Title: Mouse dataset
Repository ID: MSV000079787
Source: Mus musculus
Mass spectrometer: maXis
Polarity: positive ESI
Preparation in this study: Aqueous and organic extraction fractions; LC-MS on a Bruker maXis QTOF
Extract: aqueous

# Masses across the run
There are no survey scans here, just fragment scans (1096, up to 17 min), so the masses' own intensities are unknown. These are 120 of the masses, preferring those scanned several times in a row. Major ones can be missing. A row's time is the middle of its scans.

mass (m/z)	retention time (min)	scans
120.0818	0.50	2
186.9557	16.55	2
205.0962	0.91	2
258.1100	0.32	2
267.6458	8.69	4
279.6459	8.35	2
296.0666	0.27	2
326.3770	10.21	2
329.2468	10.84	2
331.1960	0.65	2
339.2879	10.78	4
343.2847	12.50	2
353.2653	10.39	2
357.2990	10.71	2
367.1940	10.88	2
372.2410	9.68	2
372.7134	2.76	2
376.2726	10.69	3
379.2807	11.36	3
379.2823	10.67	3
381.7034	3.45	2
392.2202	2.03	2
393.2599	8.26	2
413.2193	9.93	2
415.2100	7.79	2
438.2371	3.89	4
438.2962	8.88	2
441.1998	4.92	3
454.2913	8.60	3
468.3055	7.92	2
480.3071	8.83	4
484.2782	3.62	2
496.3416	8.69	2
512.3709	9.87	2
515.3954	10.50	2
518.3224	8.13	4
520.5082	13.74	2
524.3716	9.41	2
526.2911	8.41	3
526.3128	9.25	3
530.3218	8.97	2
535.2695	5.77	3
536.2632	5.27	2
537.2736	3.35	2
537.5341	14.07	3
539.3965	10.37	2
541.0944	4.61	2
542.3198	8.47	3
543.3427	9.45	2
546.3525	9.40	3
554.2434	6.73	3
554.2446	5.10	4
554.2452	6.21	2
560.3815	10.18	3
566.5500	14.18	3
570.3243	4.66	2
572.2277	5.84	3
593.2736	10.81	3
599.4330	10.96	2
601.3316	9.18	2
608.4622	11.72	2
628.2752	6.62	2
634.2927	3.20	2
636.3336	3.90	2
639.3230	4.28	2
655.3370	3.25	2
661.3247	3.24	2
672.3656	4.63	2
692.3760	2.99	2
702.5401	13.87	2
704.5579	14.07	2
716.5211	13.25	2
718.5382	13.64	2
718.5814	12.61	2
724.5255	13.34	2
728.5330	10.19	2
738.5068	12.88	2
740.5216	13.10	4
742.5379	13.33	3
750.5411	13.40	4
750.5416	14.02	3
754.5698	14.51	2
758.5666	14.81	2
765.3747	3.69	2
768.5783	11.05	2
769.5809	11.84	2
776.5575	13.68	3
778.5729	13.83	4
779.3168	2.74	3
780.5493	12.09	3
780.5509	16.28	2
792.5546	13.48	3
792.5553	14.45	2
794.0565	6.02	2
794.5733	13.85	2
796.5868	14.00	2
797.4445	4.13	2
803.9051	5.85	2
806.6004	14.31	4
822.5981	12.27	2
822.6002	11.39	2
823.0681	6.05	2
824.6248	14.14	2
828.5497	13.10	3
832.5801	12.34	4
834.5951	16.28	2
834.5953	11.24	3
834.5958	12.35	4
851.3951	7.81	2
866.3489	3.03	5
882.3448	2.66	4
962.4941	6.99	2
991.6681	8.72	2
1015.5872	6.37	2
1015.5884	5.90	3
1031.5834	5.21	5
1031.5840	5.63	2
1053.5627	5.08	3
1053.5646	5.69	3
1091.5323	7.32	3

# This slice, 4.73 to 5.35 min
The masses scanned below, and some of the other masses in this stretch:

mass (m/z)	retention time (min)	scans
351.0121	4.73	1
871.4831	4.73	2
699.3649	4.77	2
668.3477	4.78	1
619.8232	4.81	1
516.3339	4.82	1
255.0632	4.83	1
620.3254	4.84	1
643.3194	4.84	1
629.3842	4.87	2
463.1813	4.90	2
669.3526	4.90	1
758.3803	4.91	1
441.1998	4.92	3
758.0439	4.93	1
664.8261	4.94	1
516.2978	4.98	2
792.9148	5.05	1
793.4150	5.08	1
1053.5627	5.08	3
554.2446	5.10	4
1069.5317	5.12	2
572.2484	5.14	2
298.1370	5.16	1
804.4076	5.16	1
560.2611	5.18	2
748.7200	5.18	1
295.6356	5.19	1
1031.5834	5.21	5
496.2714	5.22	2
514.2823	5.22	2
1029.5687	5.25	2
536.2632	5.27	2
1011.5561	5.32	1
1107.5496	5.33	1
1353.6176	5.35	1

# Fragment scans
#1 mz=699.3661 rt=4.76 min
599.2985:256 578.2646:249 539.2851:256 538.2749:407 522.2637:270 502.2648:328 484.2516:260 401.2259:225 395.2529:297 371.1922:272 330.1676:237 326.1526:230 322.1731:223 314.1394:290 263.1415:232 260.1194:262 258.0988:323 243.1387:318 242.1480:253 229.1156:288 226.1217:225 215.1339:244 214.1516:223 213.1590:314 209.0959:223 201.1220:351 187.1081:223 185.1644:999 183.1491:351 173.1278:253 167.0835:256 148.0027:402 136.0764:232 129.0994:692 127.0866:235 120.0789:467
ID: Fragments with one fitting formula: 127.0866 C6H11N2O+. Tentative formulas, best first: C39H48FN6O5+, score 0.23; C34H46F3N10O3+, score 0.08.

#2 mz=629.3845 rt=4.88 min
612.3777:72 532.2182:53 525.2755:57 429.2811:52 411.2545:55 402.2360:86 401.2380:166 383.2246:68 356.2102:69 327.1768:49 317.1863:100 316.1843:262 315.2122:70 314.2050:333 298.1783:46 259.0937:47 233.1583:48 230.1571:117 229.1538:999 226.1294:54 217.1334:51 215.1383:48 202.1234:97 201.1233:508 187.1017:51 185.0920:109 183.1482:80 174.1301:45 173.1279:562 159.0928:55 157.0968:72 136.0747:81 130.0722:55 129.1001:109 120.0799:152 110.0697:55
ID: Ion C29H53N6O9+, likely [M+H]+ of C29H52N6O9; structure open.
Fragment ions: 110.0697: C5H8N3+; 120.0799: C8H10N+; 136.0747: C8H10NO+; 157.0968: C7H13N2O2+; 173.1279: C8H17N2O2+; 183.1482: C10H19N2O+; 185.0920: C8H13N2O3+; 201.1233: C9H17N2O3+; 215.1383: C10H19N2O3+; 217.1334: C13H17N2O+; 226.1294: C9H16N5O2+; 229.1538: C11H21N2O3+; 233.1583: C9H21N4O3+; 298.1783: C19H24NO2+; 314.2050: C15H28N3O4+; 315.2122: C13H27N6O3+; 316.1843: C14H26N3O5+; 356.2102: C12H30N5O7+; 401.2380: C18H33N4O6+; 525.2755: C26H41N2O9+ loss of C3H12N4

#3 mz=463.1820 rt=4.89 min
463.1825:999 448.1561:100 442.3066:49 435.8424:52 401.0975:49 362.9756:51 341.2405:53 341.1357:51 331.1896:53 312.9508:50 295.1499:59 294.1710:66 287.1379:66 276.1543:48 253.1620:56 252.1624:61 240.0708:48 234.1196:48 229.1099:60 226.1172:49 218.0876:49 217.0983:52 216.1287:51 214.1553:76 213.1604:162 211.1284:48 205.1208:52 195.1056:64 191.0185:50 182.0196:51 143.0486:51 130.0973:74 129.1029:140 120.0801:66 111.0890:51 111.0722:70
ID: Likely Diferuloyl putrescine, COc1cc(C=CC(=O)NCCCCNC(=O)C=Cc2ccc(O)c(OC)c2)ccc1O (C24H28N2O6, [M+Na]+). This ion alone may not settle the call.
Fragment ions: 111.0890: C4H12N2Na+; 120.0801: C8H10N+; 143.0486: C10H7O+; 182.0196: C9H5NNaO2+; 191.0185: C7H6NNaO4+•; 205.1208: C13H17O2+; 214.1553: C13H21NNa+; 229.1099: C14H15NO2+•; 252.1624: C17H20N2+•; 276.1543: C14H23NNaO3+ loss of C10H5NO3; 294.1710: C19H22N2O+•; 331.1896: C20H27O4+ loss of C4HN2NaO2; 448.1561: C23H25N2NaO6+•; 463.1825: precursor

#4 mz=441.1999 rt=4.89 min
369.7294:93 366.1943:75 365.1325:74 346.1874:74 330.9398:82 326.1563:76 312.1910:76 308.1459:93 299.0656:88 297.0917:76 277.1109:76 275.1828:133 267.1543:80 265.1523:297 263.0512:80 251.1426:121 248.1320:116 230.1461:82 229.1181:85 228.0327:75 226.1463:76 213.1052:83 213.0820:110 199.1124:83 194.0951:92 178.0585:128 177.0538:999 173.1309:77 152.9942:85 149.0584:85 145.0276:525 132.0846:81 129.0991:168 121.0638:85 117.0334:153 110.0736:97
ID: Comes out with scan 3, and the two masses fit one molecule, C24H28N2O6, as [M+Na]+ there and [M+H]+ here. [M+H]+ of C24H28N2O6; best candidate, uncertain: Diferuloyl putrescine, COc1cc(C=CC(=O)NCCCCNC(=O)C=Cc2ccc(O)c(OC)c2)ccc1O. Likely class: Cinnamic acids and derivatives.
Fragment ions: 117.0334: C8H5O+; 121.0638: C8H9O+; 145.0276: C9H5O2+; 149.0584: C9H9O2+; 173.1309: C13H17+; 177.0538: C10H9O3+; 194.0951: C14H12N+; 229.1181: C10H17N2O4+; 251.1426: C18H19O+ loss of C6H10N2O5; 265.1523: C14H21N2O3+ loss of C10H8O3; 299.0656: C15H11N2O5+ loss of C9H18O; 308.1459: C16H22NO5+ loss of C8H7NO; 326.1563: C16H24NO6+ loss of C8H5N
Possible structures for C24H28N2O6 [M+H]+ (probability): Diferuloyl putrescine, COc1cc(C=CC(=O)NCCCCNC(=O)C=Cc2ccc(O)c(OC)c2)ccc1O (55%); COc1cc(C=CC(=O)N(CCCCN)C(=O)C=Cc2ccc(O)c(OC)c2)ccc1O (14%); other (31%)

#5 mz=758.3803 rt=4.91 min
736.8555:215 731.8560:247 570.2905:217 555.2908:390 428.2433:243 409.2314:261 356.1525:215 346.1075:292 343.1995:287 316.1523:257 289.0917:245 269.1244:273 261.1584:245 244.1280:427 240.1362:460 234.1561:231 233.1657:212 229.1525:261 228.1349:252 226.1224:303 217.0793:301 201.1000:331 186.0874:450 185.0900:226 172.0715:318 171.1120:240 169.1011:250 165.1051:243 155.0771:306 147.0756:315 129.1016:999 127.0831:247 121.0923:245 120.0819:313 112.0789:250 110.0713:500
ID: Formula only (level 4): C41H49F2N7O5, [M+H]+.
Fragment ions: 120.0819: C5H11FNO+; 129.1016: C6H13N2O+; 147.0756: C5H11N2O3+; 171.1120: C8H15N2O2+; 233.1657: C11H22FN2O2+

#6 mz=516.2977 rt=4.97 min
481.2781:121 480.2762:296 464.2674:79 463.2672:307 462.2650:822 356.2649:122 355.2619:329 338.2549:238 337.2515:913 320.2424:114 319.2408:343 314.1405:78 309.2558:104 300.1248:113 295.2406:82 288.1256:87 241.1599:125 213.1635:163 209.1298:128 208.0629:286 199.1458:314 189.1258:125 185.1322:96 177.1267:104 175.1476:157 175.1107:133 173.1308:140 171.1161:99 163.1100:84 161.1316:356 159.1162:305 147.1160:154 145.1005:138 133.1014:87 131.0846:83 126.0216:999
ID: Ion C26H46NO7S+, likely [M+H]+ of C26H45NO7S; structure open.
Fragment ions: 126.0216: C2H8NO3S+; 131.0846: C10H11+; 133.1014: C10H13+; 145.1005: C11H13+; 147.1160: C11H15+; 159.1162: C12H15+; 161.1316: C12H17+; 163.1100: C11H15O+; 171.1161: C13H15+; 173.1308: C13H17+; 175.1107: C12H15O+; 175.1476: C13H19+; 177.1267: C12H17O+; 185.1322: C14H17+; 189.1258: C13H17O+; 199.1458: C15H19+; 208.0629: C7H14NO4S+; 213.1635: C16H21+; 241.1599: C14H25OS+; 288.1256: C13H22NO4S+; 300.1248: C14H22NO4S+; 309.2558: C23H33+; 314.1405: C15H24NO4S+; 319.2408: C24H31+; 337.2515: C24H33O+; 355.2619: C24H35O2+; 462.2650: C26H40NO4S+ loss of 3 H2O; 480.2762: C26H42NO5S+ loss of 2 H2O

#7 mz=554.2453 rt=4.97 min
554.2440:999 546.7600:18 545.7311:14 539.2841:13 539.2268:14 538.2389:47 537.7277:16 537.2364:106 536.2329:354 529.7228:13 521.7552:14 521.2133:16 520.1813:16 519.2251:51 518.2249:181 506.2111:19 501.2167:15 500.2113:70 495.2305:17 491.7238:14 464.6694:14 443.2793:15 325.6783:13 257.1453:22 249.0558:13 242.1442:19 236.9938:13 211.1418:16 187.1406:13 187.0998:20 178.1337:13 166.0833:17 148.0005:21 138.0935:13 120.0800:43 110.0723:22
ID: Losses from the precursor: H2O to 536.2329, 2 H2O to 518.2249, 3 H2O to 500.2113. Fragments with one fitting formula: 120.0800 C8H10N+. Tentative formulas, best first: C27H35F3N3O6+, score 0.11.

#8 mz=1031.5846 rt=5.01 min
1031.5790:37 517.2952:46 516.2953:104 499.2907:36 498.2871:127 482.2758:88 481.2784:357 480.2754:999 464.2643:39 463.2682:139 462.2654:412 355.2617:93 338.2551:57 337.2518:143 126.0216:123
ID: Composition C52H91N2O14S2+; not identified further.
Fragment ions: 126.0216: C2H8NO3S+; 355.2617: C24H35O2+; 1031.5790: precursor

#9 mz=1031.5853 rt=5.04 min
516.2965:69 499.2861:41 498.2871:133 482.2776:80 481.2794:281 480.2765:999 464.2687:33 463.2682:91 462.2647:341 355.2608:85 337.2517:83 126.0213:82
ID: Composition C52H91N2O14S2+; not identified further.
Fragment ions: 126.0213: C2H8NO3S+; 355.2608: C24H35O2+; 482.2776: C22H44NO8S+

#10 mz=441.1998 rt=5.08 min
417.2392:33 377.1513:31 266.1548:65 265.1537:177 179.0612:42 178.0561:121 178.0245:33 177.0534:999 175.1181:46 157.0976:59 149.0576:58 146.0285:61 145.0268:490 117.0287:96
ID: Appears at about the same time as scan 3, and the two masses fit one molecule, C24H28N2O6, as [M+Na]+ there and [M+H]+ here. Likely Diferuloyl putrescine, COc1cc(C=CC(=O)NCCCCNC(=O)C=Cc2ccc(O)c(OC)c2)ccc1O (C24H28N2O6, [M+H]+). Likely class: Cinnamic acids and derivatives.
Fragment ions: 117.0287: C3H5N2O3+; 145.0268: C9H5O2+; 177.0534: C10H9O3+ feruloyl acylium; 265.1537: C14H21N2O3+ (piece *NCCCCNC(=O)C=Cc1ccc(O)c(OC)c1)
Possible structures for C24H28N2O6 [M+H]+ (probability): Diferuloyl putrescine, COc1cc(C=CC(=O)NCCCCNC(=O)C=Cc2ccc(O)c(OC)c2)ccc1O (88%); other (12%)

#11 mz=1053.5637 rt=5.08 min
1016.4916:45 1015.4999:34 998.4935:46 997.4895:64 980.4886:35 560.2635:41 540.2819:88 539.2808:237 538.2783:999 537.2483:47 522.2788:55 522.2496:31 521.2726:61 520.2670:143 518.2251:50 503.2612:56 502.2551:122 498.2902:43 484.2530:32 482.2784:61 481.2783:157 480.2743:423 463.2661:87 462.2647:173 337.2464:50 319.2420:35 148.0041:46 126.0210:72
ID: Composition C52H90N2NaO14S2+; not identified further. Much of the strong signal is not assigned to this ion.

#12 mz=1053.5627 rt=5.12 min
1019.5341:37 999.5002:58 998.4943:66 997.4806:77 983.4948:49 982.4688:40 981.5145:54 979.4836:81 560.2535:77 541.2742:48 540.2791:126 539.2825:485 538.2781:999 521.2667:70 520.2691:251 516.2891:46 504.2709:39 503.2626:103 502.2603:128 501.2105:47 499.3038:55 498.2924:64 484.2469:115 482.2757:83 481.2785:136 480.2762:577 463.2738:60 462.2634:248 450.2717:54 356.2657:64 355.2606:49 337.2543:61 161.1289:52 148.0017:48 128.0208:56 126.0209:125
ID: Composition C52H90N2NaO14S2+; not identified further. Much of the strong signal is not assigned to this ion.

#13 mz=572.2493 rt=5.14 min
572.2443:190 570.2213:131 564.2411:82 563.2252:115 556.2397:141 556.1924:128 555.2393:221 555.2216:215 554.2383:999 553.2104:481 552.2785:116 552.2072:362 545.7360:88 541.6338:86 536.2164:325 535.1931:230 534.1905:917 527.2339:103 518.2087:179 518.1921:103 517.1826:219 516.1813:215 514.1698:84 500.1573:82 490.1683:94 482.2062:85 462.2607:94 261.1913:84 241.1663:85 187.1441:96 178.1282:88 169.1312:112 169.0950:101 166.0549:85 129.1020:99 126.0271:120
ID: Losses from the precursor: NH3 to 555.2216, H2O to 554.2383. Fragments with one fitting formula: 129.1020 C6H13N2O+.

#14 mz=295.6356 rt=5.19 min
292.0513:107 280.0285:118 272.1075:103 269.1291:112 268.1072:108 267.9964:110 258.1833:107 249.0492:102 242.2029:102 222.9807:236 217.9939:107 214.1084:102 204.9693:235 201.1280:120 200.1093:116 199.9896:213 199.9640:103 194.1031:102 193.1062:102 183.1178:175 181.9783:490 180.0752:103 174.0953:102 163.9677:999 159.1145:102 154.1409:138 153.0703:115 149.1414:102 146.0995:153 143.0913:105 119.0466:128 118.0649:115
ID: Unknown.

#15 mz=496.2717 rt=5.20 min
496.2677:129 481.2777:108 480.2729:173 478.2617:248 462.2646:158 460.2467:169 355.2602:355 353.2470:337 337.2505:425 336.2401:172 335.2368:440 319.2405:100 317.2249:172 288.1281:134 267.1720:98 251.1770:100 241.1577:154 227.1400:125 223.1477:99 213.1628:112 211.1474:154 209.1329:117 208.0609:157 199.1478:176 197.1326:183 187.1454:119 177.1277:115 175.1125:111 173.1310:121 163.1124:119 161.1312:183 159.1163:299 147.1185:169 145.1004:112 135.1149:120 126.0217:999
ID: Composition C26H42NO6S+; not identified further. Likely class: Steroids and steroid derivatives.
Fragment ions: 126.0217: C2H8NO3S+; 145.1004: C11H13+; 147.1185: C8H19S+; 159.1163: C12H15+; 161.1312: C12H17+; 173.1310: C13H17+; 177.1277: C12H17O+; 197.1326: C15H17+; 199.1478: C15H19+; 209.1329: C16H17+; 211.1474: C16H19+; 213.1628: C16H21+; 223.1477: C17H19+; 241.1577: C17H21O+; 251.1770: C19H23+; 267.1720: C19H23O+; 317.2249: C24H29+; 319.2405: C24H31+; 337.2505: C24H33O+; 355.2602: C24H35O2+ loss of C2H7NO4S; 460.2467: C26H38NO4S+ loss of 2 H2O; 478.2617: C26H40NO5S+ loss of H2O; 496.2677: precursor

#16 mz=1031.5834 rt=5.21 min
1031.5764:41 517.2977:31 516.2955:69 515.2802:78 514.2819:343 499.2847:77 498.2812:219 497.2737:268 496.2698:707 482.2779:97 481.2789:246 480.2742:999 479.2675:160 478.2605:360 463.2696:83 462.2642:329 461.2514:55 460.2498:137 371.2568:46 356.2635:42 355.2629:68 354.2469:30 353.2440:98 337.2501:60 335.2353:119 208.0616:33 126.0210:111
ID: Composition C52H91N2O14S2+; not identified further. Likely class: Steroids and steroid derivatives.
Fragment ions: 126.0210: C2H8NO3S+; 371.2568: C24H35O3+; 1031.5764: precursor

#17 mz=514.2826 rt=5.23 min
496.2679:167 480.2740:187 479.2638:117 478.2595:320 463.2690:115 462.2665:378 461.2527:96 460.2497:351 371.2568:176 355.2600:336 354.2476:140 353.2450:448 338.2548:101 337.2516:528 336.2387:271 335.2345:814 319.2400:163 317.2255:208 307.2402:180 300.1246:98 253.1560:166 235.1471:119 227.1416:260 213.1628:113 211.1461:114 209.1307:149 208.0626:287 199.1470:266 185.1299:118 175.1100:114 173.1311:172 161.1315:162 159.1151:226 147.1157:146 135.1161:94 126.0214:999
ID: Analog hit: taurohyocholic acid | CC(CCC(=O)NCCS(=O)(=O)O)C1CCC2C3C(O)C(O)C4CC(O)CCC4(C)C3CCC12C | [M+H-H2O]+ | delta +15.9949 | +O. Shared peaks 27, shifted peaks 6. That gives C26H44NO7S+. The scaffold is a hypothesis.
Fragment ions: 126.0214: C2H8NO3S+; 135.1161: C10H15+; 147.1157: C11H15+; 159.1151: C12H15+; 161.1315: C12H17+; 173.1311: C13H17+; 175.1100: C12H15O+; 199.1470: C15H19+; 208.0626: C7H14NO4S+; 209.1307: C16H17+; 211.1461: C16H19+; 213.1628: C16H21+; 227.1416: C16H19O+; 300.1246: C14H22NO4S+; 319.2400: C24H31+; 335.2345: C24H31O+; 337.2516: C24H33O+; 353.2450: C24H33O2+; 355.2600: C24H35O2+; 371.2568: C24H35O3+; 478.2595: C26H40NO5S+ loss of 2 H2O; 496.2679: C26H42NO6S+ loss of H2O

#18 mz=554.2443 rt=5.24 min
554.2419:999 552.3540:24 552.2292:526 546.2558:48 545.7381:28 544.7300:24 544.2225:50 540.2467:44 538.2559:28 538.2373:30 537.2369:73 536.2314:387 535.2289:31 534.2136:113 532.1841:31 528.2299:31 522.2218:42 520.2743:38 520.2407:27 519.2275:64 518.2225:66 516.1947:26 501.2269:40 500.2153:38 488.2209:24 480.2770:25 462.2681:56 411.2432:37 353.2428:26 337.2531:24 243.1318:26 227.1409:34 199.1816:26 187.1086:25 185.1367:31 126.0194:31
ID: Losses from the precursor: H2O to 536.2314, 2 H2O to 518.2225. Tentative formulas, best first: C23H40NO14+, score 0.72. The first would be C23H39NO14 as [M+H]+. Assuming C23H40NO14+: fragments: 536.2314 C23H38NO13+, 528.2299 C21H38NO14+, 518.2225 C23H36NO12+, 227.1409 C16H19O+.

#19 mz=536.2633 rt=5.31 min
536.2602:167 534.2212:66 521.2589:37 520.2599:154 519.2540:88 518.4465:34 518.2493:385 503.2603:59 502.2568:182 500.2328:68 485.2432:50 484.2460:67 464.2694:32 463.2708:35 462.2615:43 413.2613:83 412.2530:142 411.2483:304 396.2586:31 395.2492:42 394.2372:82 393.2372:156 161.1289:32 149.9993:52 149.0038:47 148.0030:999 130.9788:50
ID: Tentatively CC(CCC(=O)NCCS(=O)(=O)O)C1CCC2C3C(O)CC4CC(O)CCC4(C)C3CC(=O)C12C or a related isomer (C26H43NO7S, [M+Na]+). Likely class: Steroids and steroid derivatives.
Fragment ions: 130.9788: C4H3O3S+; 411.2483: C24H36NaO4+ loss of C2H7NO3S; 462.2615: C24H41NNaO4S+ loss of C2H2O3; 518.2493: C26H41NNaO6S+ loss of H2O; 536.2602: precursor

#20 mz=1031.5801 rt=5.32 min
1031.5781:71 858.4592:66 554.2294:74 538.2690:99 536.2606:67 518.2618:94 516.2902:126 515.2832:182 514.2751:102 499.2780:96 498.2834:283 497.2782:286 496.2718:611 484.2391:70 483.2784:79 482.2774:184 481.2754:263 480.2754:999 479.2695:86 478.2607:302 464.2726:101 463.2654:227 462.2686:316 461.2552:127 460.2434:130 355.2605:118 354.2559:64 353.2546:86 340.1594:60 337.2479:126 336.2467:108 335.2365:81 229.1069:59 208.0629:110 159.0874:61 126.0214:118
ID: Composition C52H91N2O14S2+; not identified further.
Fragment ions: 126.0214: C2H8NO3S+; 208.0629: C7H14NO4S+; 337.2479: C19H33N2O3+; 355.2605: C24H35O2+; 518.2618: C21H44NO11S+; 858.4592: C43H72NO14S+ loss of C9H19NS; 1031.5781: precursor

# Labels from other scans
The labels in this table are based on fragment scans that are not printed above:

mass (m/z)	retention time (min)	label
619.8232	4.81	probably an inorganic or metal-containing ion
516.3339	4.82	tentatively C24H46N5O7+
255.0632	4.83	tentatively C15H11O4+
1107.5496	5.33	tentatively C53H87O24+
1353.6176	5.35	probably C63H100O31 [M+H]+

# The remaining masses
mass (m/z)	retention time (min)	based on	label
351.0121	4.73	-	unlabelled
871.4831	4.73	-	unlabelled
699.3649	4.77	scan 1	unlabelled
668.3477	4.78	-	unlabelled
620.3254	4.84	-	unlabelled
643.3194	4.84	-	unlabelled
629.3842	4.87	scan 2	probably C29H52N6O9 [M+H]+
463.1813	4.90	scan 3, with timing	probably [M+Na]+ of the molecule that gives 441.1998 (likely Diferuloyl putrescine)
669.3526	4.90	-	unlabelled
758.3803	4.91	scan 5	probably C41H49F2N7O5 [M+H]+
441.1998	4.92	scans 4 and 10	likely Diferuloyl putrescine, C24H28N2O6 [M+H]+
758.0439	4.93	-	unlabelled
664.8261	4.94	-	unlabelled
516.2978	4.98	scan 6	probably C26H45NO7S [M+H]+
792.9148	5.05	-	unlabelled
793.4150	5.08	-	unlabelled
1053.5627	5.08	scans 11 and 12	probably C52H90N2NaO14S2+ (the spectrum may be mixed)
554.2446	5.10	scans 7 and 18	unlabelled
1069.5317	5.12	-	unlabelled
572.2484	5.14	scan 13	unlabelled
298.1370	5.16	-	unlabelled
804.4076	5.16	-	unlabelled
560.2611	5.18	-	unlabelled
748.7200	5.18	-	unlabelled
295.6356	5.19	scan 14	unlabelled
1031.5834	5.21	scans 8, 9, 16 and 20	C52H91N2O14S2+
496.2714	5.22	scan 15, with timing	probably [M+H-H2O]+ of the molecule that gives 536.2632 (C26H43NO7S)
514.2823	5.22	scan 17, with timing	probably [M+H]+ of the molecule that gives 536.2632 (C26H43NO7S)
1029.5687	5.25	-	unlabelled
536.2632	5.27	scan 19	tentatively CC(CCC(=O)NCCS(=O)(=O)O)C1CCC2C3C(O)CC4CC(O)CCC4(C)C3CC(=O)C12C or an isomer, C26H43NO7S [M+Na]+
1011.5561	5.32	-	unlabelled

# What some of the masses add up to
- At 4.92 min, 2 masses probably come from one molecule, likely Diferuloyl putrescine (C24H28N2O6): 441.1998 [M+H]+ and 463.1813 [M+Na]+.
- At 5.27 min, 3 masses probably come from one molecule, tentatively CC(CCC(=O)NCCS(=O)(=O)O)C1CCC2C3C(O)CC4CC(O)CCC4(C)C3CC(=O)C12C or an isomer (C26H43NO7S): 536.2632 [M+Na]+, 514.2823 [M+H]+ and 496.2714 [M+H-H2O]+.